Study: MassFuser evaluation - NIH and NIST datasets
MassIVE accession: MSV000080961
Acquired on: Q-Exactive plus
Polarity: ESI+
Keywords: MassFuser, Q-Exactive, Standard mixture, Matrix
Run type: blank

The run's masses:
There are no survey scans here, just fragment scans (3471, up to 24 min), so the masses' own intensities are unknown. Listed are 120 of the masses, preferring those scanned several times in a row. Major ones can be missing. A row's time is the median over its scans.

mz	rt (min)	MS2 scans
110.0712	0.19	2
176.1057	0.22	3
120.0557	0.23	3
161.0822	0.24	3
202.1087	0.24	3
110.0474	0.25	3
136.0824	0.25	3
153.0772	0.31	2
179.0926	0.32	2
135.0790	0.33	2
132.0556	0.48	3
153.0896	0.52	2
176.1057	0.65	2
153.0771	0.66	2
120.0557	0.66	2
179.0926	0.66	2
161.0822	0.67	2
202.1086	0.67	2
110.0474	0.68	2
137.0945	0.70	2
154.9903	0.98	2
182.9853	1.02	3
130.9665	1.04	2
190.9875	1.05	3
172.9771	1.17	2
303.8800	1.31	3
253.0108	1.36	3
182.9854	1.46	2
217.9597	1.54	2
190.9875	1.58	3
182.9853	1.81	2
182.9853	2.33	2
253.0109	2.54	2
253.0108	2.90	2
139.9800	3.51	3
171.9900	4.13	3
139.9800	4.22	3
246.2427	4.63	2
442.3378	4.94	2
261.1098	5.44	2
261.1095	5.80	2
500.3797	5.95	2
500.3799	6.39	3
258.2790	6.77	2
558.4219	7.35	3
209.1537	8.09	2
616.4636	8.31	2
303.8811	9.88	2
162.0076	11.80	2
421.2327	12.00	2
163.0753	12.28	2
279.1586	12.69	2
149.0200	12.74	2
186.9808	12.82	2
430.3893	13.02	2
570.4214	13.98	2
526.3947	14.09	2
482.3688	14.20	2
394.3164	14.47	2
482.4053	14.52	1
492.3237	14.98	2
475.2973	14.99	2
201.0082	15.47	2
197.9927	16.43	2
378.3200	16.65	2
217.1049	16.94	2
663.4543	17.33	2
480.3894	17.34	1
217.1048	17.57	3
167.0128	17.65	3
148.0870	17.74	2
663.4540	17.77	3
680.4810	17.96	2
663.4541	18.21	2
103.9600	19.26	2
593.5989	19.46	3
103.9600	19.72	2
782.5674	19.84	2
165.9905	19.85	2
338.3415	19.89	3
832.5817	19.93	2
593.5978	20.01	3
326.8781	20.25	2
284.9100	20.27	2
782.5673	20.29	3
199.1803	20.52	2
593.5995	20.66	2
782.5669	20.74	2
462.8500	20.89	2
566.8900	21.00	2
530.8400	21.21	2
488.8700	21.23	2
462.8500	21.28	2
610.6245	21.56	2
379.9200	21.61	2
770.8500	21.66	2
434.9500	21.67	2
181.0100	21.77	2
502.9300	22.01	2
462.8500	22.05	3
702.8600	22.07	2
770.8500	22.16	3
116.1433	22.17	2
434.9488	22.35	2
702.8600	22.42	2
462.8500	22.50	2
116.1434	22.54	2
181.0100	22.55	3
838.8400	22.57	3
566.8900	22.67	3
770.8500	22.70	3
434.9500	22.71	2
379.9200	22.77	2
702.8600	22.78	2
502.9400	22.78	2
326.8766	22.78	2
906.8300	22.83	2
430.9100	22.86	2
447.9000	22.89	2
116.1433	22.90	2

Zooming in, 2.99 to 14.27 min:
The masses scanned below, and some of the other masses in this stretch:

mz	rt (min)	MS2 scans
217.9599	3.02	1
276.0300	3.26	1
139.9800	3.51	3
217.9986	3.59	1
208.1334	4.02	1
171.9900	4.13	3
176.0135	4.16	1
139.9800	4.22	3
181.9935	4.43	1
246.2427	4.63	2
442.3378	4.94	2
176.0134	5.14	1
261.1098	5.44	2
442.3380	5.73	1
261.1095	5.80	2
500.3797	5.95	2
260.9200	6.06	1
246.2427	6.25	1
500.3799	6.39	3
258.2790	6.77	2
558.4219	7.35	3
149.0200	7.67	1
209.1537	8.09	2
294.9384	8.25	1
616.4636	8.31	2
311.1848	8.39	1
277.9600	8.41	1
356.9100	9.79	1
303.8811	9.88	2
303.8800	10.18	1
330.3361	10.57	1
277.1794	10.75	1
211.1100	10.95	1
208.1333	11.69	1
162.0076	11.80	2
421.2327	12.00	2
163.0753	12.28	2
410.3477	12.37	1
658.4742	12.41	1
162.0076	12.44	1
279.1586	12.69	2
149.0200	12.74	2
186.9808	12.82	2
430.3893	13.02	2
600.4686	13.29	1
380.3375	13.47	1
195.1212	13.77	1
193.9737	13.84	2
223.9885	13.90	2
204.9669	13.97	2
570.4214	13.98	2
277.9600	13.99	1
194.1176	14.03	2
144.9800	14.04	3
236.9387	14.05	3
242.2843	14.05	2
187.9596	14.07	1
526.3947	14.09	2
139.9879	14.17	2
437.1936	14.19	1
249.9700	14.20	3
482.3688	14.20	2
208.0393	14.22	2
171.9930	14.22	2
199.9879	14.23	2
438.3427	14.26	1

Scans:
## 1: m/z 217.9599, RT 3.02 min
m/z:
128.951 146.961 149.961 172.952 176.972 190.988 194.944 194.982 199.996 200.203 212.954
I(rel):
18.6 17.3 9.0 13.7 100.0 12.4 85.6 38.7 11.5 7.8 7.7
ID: Likely inorganic or metal-containing ion. Estimated probability 0.80.

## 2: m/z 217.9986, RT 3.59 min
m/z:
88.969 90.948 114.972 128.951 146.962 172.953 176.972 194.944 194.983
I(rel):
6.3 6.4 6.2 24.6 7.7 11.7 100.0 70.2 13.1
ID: Likely inorganic or metal-containing ion. Estimated probability 0.80.

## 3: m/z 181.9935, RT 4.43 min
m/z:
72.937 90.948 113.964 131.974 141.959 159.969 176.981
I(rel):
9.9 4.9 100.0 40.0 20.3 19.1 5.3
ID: Likely inorganic or metal-containing ion. Estimated probability 0.80.

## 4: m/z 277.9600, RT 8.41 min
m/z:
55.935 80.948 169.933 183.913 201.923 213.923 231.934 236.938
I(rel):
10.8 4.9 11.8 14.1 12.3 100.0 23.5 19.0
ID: Likely inorganic or metal-containing ion. Estimated probability 0.80.

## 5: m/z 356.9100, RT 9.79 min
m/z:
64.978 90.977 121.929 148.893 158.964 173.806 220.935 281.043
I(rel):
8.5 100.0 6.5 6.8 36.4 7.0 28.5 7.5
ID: Likely inorganic or metal-containing ion. Estimated probability 0.80.

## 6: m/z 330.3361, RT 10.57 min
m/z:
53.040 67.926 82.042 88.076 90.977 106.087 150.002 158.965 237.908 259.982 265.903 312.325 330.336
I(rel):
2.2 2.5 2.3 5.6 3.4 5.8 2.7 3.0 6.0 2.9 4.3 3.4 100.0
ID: Tentative composition C20H44NO2+.

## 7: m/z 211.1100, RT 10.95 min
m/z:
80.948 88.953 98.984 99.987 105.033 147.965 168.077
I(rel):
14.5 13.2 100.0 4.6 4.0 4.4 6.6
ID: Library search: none. Ranked ion formulas (unconfirmed): C8H20O4P+, score 0.15.

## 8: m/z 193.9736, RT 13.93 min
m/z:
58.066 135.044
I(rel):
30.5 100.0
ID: Likely inorganic or metal-containing ion. A better scan would help confirm this. Estimated probability 0.78.

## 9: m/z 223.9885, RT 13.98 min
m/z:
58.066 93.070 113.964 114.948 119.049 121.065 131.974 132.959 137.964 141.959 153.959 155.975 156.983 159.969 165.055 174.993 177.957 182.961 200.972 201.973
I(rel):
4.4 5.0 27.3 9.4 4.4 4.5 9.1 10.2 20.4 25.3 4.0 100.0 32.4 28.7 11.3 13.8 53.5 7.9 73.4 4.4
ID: Likely inorganic or metal-containing ion. Estimated probability 0.80.

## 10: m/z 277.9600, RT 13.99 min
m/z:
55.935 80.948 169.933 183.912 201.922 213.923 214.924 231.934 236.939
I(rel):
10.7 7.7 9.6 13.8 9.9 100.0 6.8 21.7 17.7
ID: Likely inorganic or metal-containing ion. Estimated probability 0.80.

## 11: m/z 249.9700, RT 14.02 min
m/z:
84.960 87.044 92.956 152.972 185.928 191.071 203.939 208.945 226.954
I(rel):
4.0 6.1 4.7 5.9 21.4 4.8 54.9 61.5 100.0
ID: Likely inorganic or metal-containing ion. Estimated probability 0.80.

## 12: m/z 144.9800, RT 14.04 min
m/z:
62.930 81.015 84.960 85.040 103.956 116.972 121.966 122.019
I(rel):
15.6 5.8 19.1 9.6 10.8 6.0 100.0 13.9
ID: Likely inorganic or metal-containing ion. Estimated probability 0.80.

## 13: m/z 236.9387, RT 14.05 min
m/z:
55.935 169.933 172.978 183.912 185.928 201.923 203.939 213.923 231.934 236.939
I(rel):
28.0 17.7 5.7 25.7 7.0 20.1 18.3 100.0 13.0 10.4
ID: Likely inorganic or metal-containing ion. Estimated probability 0.80.

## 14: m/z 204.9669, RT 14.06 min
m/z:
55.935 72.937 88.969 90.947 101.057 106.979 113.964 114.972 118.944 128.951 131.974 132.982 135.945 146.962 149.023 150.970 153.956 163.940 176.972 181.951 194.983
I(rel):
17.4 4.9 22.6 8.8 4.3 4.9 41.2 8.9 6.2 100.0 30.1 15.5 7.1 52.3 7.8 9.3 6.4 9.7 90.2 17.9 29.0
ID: Likely inorganic or metal-containing ion. Estimated probability 0.80.

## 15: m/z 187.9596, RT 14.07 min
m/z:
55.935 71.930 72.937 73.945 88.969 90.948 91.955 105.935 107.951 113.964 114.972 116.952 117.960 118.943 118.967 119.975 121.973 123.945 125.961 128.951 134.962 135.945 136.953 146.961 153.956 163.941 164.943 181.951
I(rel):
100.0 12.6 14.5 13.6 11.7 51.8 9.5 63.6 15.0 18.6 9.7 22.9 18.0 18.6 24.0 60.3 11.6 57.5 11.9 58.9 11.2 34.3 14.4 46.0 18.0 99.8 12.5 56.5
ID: Likely inorganic or metal-containing ion. Estimated probability 0.80.

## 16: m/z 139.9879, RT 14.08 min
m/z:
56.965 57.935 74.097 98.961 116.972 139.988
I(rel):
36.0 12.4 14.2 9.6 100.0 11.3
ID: Likely inorganic or metal-containing ion. Estimated probability 0.80.

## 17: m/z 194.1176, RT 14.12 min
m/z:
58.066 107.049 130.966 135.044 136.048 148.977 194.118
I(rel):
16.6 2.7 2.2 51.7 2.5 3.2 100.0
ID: Tentatively (4-carboxyphenyl)methyl-trimethylazanium, C[N+](C)(C)Cc1ccc(C(=O)O)cc1 (C11H16NO2, [M]+). Estimated probability 0.57.
Chance of each structure for C11H16NO2 [M]+: (4-carboxyphenyl)methyl-trimethylazanium, C[N+](C)(C)Cc1ccc(C(=O)O)cc1: 57% | (3-carboxyphenyl)methyl-trimethylazanium, C[N+](C)(C)Cc1cccc(C(=O)O)c1: 6% | not listed: 37%

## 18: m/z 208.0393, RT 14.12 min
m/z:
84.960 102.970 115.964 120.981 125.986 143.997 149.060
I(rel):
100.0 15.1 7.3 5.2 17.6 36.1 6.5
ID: Probably not a sample metabolite as such: calcium adduct ion, CaC7H10N3O2+. Estimated probability 0.80.

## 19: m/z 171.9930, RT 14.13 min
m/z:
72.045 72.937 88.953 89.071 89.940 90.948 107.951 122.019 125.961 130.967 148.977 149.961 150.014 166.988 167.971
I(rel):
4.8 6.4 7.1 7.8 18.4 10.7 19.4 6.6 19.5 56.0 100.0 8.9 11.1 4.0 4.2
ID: Likely inorganic or metal-containing ion. Estimated probability 0.80.

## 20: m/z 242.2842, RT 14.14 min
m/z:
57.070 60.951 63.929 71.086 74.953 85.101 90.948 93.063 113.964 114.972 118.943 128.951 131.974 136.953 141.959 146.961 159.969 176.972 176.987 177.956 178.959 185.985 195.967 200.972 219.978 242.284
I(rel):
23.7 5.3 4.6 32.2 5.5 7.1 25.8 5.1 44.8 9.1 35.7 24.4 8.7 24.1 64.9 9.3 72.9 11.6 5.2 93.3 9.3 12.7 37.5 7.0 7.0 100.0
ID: Tentative composition C16H36N+. Some main peaks are unassigned, so the spectrum may be mixed.

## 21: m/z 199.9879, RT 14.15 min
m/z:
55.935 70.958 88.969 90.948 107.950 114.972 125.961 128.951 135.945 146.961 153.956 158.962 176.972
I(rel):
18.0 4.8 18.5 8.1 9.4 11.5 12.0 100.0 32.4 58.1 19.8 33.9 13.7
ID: Likely inorganic or metal-containing ion. Estimated probability 0.80.

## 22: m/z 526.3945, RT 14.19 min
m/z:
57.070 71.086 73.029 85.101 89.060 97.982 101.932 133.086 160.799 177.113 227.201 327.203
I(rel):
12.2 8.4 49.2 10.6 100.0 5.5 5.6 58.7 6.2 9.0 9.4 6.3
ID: C26H56NO9+; most likely C26H52O9 as [M+NH4]+. No structure assigned. A better scan would help confirm this. Estimated probability 0.90.
Chance of each structure for C26H52O9 [M+NH4]+: CCCCCCCCCCCOCCOCCOCCOCCOCCOCCOCCOC=O (in silico): 8% | CCCCCCCCCCCC(=O)OCCOCCOCCOCCOCCOCCOCCO: 5% | not listed: 87%

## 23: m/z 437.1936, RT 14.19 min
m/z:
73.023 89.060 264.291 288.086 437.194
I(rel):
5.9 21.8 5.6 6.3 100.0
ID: Tentative composition C24H30NaO6+. Estimated probability 0.50.

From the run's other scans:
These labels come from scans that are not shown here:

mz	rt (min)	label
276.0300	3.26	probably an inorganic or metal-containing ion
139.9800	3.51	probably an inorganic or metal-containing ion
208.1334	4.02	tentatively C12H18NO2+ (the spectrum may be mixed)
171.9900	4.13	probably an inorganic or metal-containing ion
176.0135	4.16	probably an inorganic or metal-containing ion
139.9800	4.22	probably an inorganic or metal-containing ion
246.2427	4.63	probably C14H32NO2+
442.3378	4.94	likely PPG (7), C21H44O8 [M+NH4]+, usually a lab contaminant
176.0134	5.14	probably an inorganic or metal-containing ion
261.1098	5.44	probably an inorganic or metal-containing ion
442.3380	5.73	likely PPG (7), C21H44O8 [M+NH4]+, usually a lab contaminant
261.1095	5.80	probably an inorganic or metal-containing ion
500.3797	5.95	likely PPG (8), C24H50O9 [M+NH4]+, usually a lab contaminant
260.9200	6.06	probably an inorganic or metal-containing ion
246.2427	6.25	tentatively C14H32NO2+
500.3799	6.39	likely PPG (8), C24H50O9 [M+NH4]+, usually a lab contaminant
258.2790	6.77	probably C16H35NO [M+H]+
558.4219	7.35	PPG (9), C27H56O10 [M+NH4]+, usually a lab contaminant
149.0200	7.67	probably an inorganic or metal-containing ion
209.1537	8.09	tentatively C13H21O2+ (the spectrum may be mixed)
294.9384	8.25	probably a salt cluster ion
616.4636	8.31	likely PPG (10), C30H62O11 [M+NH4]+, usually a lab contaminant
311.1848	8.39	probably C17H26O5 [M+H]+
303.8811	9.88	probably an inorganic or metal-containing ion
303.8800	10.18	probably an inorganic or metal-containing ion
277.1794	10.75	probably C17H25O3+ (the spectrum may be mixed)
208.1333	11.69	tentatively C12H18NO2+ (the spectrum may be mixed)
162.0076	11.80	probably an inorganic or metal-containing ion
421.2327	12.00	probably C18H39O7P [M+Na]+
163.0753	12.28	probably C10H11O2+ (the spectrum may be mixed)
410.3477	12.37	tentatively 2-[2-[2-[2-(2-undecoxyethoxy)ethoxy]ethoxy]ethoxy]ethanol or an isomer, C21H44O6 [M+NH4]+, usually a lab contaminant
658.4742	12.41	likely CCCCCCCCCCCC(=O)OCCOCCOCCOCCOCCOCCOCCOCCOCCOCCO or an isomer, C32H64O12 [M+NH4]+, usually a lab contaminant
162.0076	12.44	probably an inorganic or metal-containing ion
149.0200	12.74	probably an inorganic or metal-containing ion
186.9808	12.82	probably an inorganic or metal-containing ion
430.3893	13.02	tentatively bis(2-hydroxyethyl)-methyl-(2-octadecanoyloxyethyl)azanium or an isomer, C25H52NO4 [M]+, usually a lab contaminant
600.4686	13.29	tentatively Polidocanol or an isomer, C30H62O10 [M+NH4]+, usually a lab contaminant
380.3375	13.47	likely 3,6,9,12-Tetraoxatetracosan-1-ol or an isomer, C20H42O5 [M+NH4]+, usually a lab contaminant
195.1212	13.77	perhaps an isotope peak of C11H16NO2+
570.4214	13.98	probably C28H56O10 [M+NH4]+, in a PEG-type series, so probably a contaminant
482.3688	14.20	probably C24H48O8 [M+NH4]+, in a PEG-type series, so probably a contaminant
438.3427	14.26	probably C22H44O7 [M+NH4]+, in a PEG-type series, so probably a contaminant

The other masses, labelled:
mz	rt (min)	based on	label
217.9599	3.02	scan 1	probably an inorganic or metal-containing ion
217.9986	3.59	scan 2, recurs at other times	probably an inorganic or metal-containing ion (perhaps background, or a peak's tail)
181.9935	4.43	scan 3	probably an inorganic or metal-containing ion
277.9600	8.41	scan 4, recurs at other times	probably an inorganic or metal-containing ion (perhaps background, or a peak's tail)
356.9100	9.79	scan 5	probably an inorganic or metal-containing ion
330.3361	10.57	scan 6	tentatively C20H44NO2+
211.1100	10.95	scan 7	unknown
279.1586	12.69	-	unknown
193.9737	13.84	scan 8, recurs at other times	probably an inorganic or metal-containing ion (perhaps background, or a peak's tail)
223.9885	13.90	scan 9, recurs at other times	probably an inorganic or metal-containing ion (perhaps background, or a peak's tail)
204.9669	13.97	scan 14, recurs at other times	probably an inorganic or metal-containing ion (perhaps background, or a peak's tail)
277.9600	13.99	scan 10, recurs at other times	probably an inorganic or metal-containing ion (perhaps background, or a peak's tail)
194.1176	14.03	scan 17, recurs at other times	tentatively (4-carboxyphenyl)methyl-trimethylazanium, C11H16NO2 [M]+, usually a lab contaminant (perhaps background, or a peak's tail)
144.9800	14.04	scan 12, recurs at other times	probably an inorganic or metal-containing ion (perhaps background, or a peak's tail)
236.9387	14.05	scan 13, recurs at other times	probably an inorganic or metal-containing ion (perhaps background, or a peak's tail)
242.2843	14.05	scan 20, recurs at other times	tentatively C16H36N+ (the spectrum may be mixed) (perhaps background, or a peak's tail)
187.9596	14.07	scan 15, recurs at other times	probably an inorganic or metal-containing ion (perhaps background, or a peak's tail)
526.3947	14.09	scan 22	probably C26H52O9 [M+NH4]+, in a PEG-type series, so probably a contaminant
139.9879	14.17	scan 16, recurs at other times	probably an inorganic or metal-containing ion (perhaps background, or a peak's tail)
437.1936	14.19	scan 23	tentatively C24H30NaO6+
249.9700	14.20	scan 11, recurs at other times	probably an inorganic or metal-containing ion (perhaps background, or a peak's tail)
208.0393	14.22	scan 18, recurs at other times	probably a calcium adduct ion (perhaps background, or a peak's tail)
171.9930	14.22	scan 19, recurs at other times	probably an inorganic or metal-containing ion (perhaps background, or a peak's tail)
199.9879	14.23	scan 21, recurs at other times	probably an inorganic or metal-containing ion (perhaps background, or a peak's tail)